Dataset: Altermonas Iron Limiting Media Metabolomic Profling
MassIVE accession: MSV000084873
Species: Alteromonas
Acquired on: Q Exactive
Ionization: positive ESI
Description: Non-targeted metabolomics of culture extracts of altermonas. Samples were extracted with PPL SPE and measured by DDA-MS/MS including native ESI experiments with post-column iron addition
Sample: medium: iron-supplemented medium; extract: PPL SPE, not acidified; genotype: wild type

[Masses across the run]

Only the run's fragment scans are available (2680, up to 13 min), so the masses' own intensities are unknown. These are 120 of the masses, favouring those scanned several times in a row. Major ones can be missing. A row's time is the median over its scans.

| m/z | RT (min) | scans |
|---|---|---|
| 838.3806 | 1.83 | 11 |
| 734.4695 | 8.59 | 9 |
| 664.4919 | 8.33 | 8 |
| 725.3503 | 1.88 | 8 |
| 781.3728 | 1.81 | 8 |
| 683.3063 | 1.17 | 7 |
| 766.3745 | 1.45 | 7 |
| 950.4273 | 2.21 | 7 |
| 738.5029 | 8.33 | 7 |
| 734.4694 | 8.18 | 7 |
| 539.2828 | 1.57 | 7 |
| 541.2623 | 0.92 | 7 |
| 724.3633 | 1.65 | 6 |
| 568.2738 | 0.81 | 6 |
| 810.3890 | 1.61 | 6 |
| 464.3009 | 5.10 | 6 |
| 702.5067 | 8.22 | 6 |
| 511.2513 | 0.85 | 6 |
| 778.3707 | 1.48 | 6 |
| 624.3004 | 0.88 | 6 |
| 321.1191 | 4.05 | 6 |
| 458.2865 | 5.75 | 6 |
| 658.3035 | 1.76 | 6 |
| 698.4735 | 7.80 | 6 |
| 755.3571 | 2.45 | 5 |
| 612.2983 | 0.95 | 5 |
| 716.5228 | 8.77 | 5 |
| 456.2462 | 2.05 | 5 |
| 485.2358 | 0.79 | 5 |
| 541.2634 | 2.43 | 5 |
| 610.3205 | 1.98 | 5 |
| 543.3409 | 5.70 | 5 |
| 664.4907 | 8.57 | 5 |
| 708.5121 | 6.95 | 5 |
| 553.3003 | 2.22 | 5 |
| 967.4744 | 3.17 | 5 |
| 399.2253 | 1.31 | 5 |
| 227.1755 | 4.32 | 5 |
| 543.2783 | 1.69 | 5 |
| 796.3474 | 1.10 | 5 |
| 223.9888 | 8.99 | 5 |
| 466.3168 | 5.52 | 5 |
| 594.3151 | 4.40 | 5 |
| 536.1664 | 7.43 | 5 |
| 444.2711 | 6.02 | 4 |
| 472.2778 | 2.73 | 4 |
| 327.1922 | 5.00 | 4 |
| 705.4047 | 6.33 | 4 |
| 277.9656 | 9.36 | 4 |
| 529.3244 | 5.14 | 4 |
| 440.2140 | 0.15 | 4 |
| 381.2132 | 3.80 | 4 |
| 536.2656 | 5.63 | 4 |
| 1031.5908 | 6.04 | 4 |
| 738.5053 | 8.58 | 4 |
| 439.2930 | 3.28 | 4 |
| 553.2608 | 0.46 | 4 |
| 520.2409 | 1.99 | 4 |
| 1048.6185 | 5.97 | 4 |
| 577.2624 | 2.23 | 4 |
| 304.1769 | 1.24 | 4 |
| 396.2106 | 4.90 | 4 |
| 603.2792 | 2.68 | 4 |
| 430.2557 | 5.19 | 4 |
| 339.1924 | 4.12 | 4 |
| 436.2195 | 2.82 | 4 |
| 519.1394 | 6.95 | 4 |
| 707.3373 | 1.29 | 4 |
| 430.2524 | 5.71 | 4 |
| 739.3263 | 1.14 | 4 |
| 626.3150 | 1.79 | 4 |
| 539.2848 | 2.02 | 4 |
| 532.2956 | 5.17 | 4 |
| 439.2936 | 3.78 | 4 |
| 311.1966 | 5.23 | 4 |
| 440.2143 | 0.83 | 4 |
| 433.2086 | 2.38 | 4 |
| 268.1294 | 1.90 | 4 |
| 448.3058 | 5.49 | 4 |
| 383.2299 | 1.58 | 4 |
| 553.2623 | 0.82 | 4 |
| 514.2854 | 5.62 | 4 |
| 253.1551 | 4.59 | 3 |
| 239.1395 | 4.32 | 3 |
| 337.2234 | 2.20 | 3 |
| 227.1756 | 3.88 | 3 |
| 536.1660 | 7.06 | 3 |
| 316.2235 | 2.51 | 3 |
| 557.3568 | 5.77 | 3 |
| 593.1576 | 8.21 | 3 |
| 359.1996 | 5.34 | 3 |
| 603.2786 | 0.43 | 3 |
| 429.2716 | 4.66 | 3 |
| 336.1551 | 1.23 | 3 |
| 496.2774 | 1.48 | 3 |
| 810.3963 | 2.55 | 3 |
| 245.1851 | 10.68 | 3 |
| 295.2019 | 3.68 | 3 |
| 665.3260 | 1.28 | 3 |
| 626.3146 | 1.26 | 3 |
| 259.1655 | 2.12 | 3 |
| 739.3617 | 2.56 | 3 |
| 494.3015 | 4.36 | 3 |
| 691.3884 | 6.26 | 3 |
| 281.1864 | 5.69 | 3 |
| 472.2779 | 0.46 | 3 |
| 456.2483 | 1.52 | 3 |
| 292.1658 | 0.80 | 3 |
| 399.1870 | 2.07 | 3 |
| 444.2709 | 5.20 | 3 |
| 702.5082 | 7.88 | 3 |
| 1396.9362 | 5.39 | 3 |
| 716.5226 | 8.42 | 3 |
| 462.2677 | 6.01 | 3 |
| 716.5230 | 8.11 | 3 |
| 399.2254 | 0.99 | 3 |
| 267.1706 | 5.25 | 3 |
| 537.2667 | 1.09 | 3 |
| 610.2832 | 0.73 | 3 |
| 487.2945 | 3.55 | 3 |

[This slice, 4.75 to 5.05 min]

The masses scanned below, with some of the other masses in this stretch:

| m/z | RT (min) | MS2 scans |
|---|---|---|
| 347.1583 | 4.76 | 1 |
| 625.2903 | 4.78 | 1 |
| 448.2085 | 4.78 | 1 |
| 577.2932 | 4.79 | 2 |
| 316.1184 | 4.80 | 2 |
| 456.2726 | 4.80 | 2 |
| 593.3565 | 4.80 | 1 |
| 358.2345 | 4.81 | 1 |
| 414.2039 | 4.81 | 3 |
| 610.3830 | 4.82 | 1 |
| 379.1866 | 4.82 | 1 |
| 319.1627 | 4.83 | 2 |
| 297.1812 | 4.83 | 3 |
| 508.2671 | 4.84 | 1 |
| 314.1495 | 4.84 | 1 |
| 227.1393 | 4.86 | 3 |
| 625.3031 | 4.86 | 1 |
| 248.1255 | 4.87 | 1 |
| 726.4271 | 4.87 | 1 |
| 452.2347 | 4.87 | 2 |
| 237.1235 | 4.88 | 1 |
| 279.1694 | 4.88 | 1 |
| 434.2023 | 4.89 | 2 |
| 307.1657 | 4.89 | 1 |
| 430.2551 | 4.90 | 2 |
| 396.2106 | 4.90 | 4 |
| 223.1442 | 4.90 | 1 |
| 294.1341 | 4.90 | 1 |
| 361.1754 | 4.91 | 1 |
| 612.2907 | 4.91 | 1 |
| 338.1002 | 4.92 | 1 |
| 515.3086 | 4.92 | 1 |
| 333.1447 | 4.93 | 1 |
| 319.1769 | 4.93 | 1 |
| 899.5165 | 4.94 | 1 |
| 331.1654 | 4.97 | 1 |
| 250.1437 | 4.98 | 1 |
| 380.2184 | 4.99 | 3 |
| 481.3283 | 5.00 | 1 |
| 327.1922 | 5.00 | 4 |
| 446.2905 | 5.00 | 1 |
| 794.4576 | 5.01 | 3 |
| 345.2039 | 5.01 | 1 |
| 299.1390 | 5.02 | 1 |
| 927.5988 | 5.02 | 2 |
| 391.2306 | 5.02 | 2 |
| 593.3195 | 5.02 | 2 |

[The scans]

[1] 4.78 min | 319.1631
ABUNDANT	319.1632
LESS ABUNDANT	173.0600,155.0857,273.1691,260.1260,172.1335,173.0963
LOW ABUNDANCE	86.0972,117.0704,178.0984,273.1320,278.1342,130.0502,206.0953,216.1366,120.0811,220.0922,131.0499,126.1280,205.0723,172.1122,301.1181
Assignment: Tentative composition C15H24N2NaO4+. Another ion of the same compound would help confirm this.
Assigned peaks: 319.1632: C15H24N2NaO4+ (precursor); 260.1260: C13H19NNaO3+ (loss of C2H5NO); 216.1366: C12H19NNaO+; 178.0984: C11H14O2+•; 173.0963: C12H13O+; 173.0600: C11H9O2+; 172.1335: C9H18NO2+; 172.1122: C12H14N+; 155.0857: C12H11+; 131.0499: C9H7O+; 130.0502: C5H8NO3+; 126.1280: C8H16N+; 120.0811: C8H10N+; 117.0704: C9H9+; 86.0972: C5H12N+

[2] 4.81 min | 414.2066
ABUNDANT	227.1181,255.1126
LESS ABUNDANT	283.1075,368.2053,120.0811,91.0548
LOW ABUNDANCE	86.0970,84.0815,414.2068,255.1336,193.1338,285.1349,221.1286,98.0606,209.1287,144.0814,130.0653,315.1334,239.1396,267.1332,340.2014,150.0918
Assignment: Fragments with one fitting formula: 120.0811 C8H10N+, 91.0548 C7H7+, 86.0970 C5H12N+, 84.0815 C5H10N+. Formula: undetermined. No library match.

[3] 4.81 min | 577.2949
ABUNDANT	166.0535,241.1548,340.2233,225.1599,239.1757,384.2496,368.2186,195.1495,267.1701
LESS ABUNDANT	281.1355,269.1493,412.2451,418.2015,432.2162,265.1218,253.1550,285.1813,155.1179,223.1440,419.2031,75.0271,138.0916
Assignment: Fragments with one fitting formula: 155.1179 C8H15N2O+, 138.0916 C8H12NO+. Candidate ion formulas, none certain: C30H45N2O7S+ 0.26. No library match.

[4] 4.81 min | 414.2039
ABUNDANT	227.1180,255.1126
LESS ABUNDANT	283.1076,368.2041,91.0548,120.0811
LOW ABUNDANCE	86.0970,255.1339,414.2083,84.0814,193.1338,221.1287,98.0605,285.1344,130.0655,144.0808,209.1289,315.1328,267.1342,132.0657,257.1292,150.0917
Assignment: Tentative composition C22H28N3O5+. Likely class: Carboxylic acids and derivatives. A better scan would help confirm this.
Assigned peaks: 283.1076: C16H15N2O3+; 255.1339: C12H19N2O4+; 255.1126: C15H15N2O2+; 227.1180: C14H15N2O+; 221.1287: C12H17N2O2+; 193.1338: C11H17N2O+; 120.0811: C8H10N+; 98.0605: C5H8NO+; 91.0548: C7H7+; 86.0970: C5H12N+; 84.0814: C5H10N+

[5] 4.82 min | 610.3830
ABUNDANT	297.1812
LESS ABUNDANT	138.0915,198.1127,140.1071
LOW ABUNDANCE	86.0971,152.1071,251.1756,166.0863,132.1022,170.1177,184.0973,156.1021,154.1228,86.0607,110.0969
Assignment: Fragments with one fitting formula: 152.1071 C9H14NO+, 140.1071 C8H14NO+, 138.0915 C8H12NO+, 86.0971 C5H12N+. Formula: undetermined. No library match.

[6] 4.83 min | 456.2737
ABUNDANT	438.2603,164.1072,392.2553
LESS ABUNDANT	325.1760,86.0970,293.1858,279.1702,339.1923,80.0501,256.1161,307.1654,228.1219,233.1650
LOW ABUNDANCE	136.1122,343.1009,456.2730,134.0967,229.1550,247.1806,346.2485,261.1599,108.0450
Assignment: Fragments with one fitting formula: 164.1072 C10H14NO+, 136.1122 C9H14N+, 134.0967 C9H12N+, 108.0450 C6H6NO+, 86.0970 C5H12N+, 80.0501 C5H6N+. Formula: undetermined. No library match.

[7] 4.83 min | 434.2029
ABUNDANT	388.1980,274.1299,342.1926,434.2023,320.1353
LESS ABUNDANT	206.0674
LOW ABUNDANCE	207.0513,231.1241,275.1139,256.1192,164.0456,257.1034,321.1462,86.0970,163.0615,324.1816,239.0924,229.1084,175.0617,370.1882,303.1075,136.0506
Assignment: Neutral losses: CH2O2 to 388.1980. Formula: undetermined. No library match.

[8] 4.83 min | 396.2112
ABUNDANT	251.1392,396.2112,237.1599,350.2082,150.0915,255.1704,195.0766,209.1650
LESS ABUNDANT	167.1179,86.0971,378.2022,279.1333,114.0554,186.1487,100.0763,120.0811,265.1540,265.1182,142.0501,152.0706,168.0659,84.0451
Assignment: Fragments with one fitting formula: 168.0659 C8H10NO3+, 167.1179 C9H15N2O+, 152.0706 C8H10NO2+, 150.0915 C9H12NO+, 142.0501 C6H8NO3+, 120.0811 C8H10N+, 114.0554 C5H8NO2+, 100.0763 C5H10NO+, 86.0971 C5H12N+, 84.0451 C4H6NO+. Formula: undetermined. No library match.

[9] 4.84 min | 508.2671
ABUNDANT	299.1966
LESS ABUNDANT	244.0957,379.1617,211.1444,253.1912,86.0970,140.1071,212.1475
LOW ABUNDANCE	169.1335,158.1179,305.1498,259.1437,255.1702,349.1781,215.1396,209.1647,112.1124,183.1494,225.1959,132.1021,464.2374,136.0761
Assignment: Fragments with one fitting formula: 158.1179 C8H16NO2+, 140.1071 C8H14NO+, 86.0970 C5H12N+. Formula: undetermined. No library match.

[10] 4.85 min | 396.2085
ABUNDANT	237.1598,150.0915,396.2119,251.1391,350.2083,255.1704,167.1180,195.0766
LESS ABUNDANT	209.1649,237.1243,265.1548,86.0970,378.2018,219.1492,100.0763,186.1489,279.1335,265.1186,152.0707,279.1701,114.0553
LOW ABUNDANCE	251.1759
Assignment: Fragments with one fitting formula: 167.1180 C9H15N2O+, 152.0707 C8H10NO2+, 150.0915 C9H12NO+, 114.0553 C5H8NO2+, 100.0763 C5H10NO+, 86.0970 C5H12N+. Formula: undetermined. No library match.

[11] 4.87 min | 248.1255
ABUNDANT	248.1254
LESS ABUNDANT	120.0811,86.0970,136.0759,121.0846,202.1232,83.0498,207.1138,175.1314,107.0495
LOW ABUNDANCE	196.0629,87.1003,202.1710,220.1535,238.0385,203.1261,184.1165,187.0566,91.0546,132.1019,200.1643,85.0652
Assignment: Fragments with one fitting formula: 136.0759 C8H10NO+, 132.1019 C6H14NO2+, 120.0811 C8H10N+, 107.0495 C7H7O+, 91.0546 C7H7+, 86.0970 C5H12N+, 85.0652 C5H9O+, 83.0498 C5H7O+. Formula: undetermined. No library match.

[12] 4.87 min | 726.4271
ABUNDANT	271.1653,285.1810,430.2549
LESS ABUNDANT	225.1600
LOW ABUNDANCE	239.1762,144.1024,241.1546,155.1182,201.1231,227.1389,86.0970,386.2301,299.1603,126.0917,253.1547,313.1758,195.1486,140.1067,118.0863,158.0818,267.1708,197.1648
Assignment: Fragments with one fitting formula: 155.1182 C8H15N2O+, 144.1024 C7H14NO2+. Formula: undetermined. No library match.

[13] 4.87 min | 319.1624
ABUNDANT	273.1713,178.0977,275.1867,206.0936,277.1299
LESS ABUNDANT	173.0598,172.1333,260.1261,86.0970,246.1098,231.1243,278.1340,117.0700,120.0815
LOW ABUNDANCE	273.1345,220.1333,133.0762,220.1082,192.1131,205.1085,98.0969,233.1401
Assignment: Tentative composition C15H24N2NaO4+. Another ion of the same compound would help confirm this.

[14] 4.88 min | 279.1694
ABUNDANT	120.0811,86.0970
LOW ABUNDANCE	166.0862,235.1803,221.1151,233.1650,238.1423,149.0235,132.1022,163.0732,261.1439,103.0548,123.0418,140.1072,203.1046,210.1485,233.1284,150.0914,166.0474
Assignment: [M+H]+ of C15H22N2O3; a weak lead is H-Phe-Leu-OH, CC(C)CC(NC(=O)C(N)Cc1ccccc1)C(=O)O or something close to it. Likely class: Carboxylic acids and derivatives.
Assigned peaks: 235.1803: C14H23N2O+ (loss of CO2); 233.1650: C14H21N2O+ (loss of CH2O2); 166.0862: C9H12NO2+; 120.0811: C8H10N+; 86.0970: C5H12N+

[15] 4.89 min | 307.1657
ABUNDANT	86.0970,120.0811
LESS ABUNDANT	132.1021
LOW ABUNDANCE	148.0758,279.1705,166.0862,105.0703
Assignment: Ion formula C16H23N2O4+; adduct and structure open. Likely class: Carboxylic acids and derivatives.
Assigned peaks: 148.0758: C9H10NO+; 132.1021: C6H14NO2+; 120.0811: C8H10N+; 86.0970: C5H12N+

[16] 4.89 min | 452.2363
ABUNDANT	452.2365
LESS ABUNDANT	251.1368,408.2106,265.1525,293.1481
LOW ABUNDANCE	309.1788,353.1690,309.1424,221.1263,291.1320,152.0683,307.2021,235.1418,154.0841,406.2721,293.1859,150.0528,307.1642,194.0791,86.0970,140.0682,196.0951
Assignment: Ion C20H35N3NaO7+, likely [M+Na]+ of C20H35N3O7; structure open. Likely class: Carboxylic acids and derivatives. Another ion of the same compound would help confirm this.
Assigned peaks: 452.2365: C20H35N3NaO7+ (precursor); 408.2106: C18H31N3NaO6+ (loss of C2H4O); 353.1690: C15H26N2NaO6+ (loss of C5H9NO); 309.1788: C14H26N2NaO4+; 309.1424: C13H22N2NaO5+; 307.2021: C17H27N2O3+; 307.1642: C14H24N2NaO4+; 293.1859: C16H25N2O3+; 293.1481: C13H22N2NaO4+; 291.1320: C13H20N2NaO4+; 265.1525: C12H22N2NaO3+; 251.1368: C11H20N2NaO3+; 235.1418: C11H20N2NaO2+; 221.1263: C10H18N2NaO2+; 196.0951: C8H15NNaO3+; 194.0791: C8H13NNaO3+; 154.0841: C6H13NNaO2+; 152.0683: C6H11NNaO2+; 150.0528: C6H9NNaO2+; 140.0682: C5H11NNaO2+; 86.0970: C5H12N+

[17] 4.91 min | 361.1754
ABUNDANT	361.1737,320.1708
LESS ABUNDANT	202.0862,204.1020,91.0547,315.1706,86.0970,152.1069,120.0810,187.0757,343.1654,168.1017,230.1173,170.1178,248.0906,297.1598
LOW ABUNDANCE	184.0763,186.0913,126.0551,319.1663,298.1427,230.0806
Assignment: Neutral losses: H2O to 343.1654, CH2O2 to 315.1706, CH2O2 + H2O to 297.1598. Fragments with one fitting formula: 170.1178 C9H16NO2+, 152.1069 C9H14NO+, 126.0551 C6H8NO2+, 120.0810 C8H10N+, 91.0547 C7H7+, 86.0970 C5H12N+. Formula: undetermined. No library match.

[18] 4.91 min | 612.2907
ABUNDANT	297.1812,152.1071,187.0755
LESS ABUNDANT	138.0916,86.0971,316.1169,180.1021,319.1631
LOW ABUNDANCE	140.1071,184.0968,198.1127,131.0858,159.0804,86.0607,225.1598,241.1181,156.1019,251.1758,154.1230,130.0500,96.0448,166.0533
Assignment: Fragments with one fitting formula: 152.1071 C9H14NO+, 140.1071 C8H14NO+, 138.0916 C8H12NO+, 131.0858 C10H11+, 86.0971 C5H12N+, 86.0607 C4H8NO+. Formula: undetermined. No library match.

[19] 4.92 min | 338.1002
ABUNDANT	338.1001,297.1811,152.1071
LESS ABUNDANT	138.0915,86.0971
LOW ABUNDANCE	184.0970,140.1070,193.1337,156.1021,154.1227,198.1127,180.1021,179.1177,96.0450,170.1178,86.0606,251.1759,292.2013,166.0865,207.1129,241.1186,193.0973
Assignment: Ion formula C17H17NNaO5+; adduct and structure open. Another ion of the same compound would help confirm this.

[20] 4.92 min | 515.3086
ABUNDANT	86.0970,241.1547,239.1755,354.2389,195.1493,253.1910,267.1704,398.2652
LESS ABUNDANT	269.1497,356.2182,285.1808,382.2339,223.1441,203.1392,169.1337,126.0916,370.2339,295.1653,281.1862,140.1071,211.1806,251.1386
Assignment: Fragments with one fitting formula: 169.1337 C9H17N2O+, 140.1071 C8H14NO+, 126.0916 C7H12NO+, 86.0970 C5H12N+. Formula: undetermined. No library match.

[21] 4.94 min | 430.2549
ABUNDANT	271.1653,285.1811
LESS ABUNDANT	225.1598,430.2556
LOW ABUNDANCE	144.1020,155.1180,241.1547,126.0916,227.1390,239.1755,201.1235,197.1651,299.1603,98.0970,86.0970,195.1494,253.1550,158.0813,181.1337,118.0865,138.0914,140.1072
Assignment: Ion C20H36N3O7+, likely [M+H]+ of C20H35N3O7; structure open. Likely class: Carboxylic acids and derivatives.
Assigned peaks: 430.2556: C20H36N3O7+ (precursor); 299.1603: C14H23N2O5+; 285.1811: C14H25N2O4+; 271.1653: C13H23N2O4+; 241.1547: C12H21N2O3+; 239.1755: C13H23N2O2+; 227.1390: C11H19N2O3+; 225.1598: C12H21N2O2+; 201.1235: C9H17N2O3+; 197.1651: C11H21N2O+; 155.1180: C8H15N2O+; 144.1020: C7H14NO2+; 126.0916: C7H12NO+; 98.0970: C6H12N+; 86.0970: C5H12N+

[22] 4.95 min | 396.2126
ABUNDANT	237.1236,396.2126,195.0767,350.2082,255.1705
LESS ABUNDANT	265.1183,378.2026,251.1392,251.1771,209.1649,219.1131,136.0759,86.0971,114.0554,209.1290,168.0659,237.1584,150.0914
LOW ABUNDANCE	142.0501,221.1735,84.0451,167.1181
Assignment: Ion C19H30N3O6+, likely [M+H]+ of C19H29N3O6; structure open. A better scan would help confirm this.
Assigned peaks: 396.2126: C19H30N3O6+ (precursor); 378.2026: C19H28N3O5+ (loss of H2O); 350.2082: C18H28N3O4+ (loss of CH2O2); 265.1183: C13H17N2O4+; 255.1705: C13H23N2O3+; 251.1392: C13H19N2O3+; 237.1236: C12H17N2O3+; 219.1131: C12H15N2O2+; 209.1649: C12H21N2O+; 209.1290: C11H17N2O2+; 195.0767: C9H11N2O3+; 168.0659: C8H10NO3+; 167.1181: C9H15N2O+; 150.0914: C9H12NO+; 142.0501: C6H8NO3+; 136.0759: C8H10NO+; 114.0554: C5H8NO2+; 86.0971: C5H12N+; 84.0451: C4H6NO+

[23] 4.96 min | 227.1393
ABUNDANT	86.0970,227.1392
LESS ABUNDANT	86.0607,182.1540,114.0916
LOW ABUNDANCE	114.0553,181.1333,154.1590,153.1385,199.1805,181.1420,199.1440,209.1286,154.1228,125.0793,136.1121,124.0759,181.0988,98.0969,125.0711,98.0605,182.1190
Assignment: Ion formula C11H19N2O3+; adduct and structure open. Likely class: Carboxylic acids and derivatives.
Assigned peaks: 227.1392: C11H19N2O3+ (precursor); 199.1440: C10H19N2O2+ (loss of CO); 181.1333: C10H17N2O+ (loss of CH2O2); 153.1385: C9H17N2+ (loss of C2H2O3); 114.0916: C6H12NO+; 114.0553: C5H8NO2+; 86.0970: C5H12N+; 86.0607: C4H8NO+

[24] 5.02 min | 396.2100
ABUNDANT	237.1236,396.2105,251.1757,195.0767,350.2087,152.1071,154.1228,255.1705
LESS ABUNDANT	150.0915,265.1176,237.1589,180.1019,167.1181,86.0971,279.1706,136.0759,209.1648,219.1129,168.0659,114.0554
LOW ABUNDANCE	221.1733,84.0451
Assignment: Fragments with one fitting formula: 168.0659 C8H10NO3+, 167.1181 C9H15N2O+, 154.1228 C9H16NO+, 152.1071 C9H14NO+, 150.0915 C9H12NO+, 136.0759 C8H10NO+, 114.0554 C5H8NO2+, 86.0971 C5H12N+, 84.0451 C4H6NO+. Formula: undetermined. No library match.

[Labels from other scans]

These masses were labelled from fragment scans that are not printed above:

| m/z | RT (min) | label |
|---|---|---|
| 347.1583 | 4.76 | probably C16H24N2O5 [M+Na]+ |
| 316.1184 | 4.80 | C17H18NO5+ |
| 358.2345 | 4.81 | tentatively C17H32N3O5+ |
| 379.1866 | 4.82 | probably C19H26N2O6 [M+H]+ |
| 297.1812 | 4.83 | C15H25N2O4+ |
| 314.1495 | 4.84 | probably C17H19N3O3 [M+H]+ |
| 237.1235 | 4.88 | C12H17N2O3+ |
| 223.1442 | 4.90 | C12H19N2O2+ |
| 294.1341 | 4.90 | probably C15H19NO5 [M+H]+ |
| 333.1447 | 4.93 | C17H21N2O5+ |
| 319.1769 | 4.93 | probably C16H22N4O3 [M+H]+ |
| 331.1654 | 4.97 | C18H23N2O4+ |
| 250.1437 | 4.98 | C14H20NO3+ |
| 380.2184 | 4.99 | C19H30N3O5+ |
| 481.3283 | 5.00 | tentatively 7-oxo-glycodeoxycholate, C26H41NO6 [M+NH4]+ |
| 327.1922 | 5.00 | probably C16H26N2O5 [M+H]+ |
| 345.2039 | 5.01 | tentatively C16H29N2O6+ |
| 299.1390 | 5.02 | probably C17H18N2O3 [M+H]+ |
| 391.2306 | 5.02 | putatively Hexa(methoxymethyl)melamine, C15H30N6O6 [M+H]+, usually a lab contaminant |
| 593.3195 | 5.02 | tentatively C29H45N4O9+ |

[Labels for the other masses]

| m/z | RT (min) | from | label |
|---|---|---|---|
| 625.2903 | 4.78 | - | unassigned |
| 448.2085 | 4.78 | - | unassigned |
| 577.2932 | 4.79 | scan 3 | unassigned |
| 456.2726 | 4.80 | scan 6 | unassigned |
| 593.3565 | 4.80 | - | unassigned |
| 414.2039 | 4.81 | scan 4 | tentatively C22H28N3O5+ |
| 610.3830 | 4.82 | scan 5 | unassigned |
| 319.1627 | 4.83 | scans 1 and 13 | tentatively C15H24N2NaO4+ |
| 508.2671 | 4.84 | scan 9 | unassigned |
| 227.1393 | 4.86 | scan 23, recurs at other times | C11H19N2O3+ (perhaps background, or a peak's tail) |
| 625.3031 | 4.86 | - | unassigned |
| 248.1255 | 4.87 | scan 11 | unassigned |
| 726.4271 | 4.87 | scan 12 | unassigned |
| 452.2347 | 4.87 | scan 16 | probably C20H35N3O7 [M+Na]+ |
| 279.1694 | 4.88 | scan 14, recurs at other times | tentatively H-Phe-Leu-OH or an isomer, C15H22N2O3 [M+H]+ (perhaps background, or a peak's tail) |
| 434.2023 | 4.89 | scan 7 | unassigned |
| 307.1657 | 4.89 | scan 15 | C16H23N2O4+ |
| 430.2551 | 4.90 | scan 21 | probably C20H35N3O7 [M+H]+ |
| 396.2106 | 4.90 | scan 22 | probably C19H29N3O6 [M+H]+ |
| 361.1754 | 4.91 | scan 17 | unassigned |
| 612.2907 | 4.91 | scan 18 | unassigned |
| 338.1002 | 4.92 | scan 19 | probably C17H17NNaO5+ |
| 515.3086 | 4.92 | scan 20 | unassigned |
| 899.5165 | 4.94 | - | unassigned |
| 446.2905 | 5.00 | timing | probably [M+H-H2O]+ of the molecule that gives 481.3283 (tentatively 7-oxo-glycodeoxycholate) |
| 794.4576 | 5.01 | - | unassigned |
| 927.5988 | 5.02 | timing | probably [2M+H]+ of the molecule that gives 481.3283 (tentatively 7-oxo-glycodeoxycholate) |

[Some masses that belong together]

- At 5.00 min, 3 masses probably come from one molecule, tentatively 7-oxo-glycodeoxycholate (C26H41NO6): 481.3283 [M+NH4]+, 446.2905 [M+H-H2O]+ and 927.5988 [2M+H]+.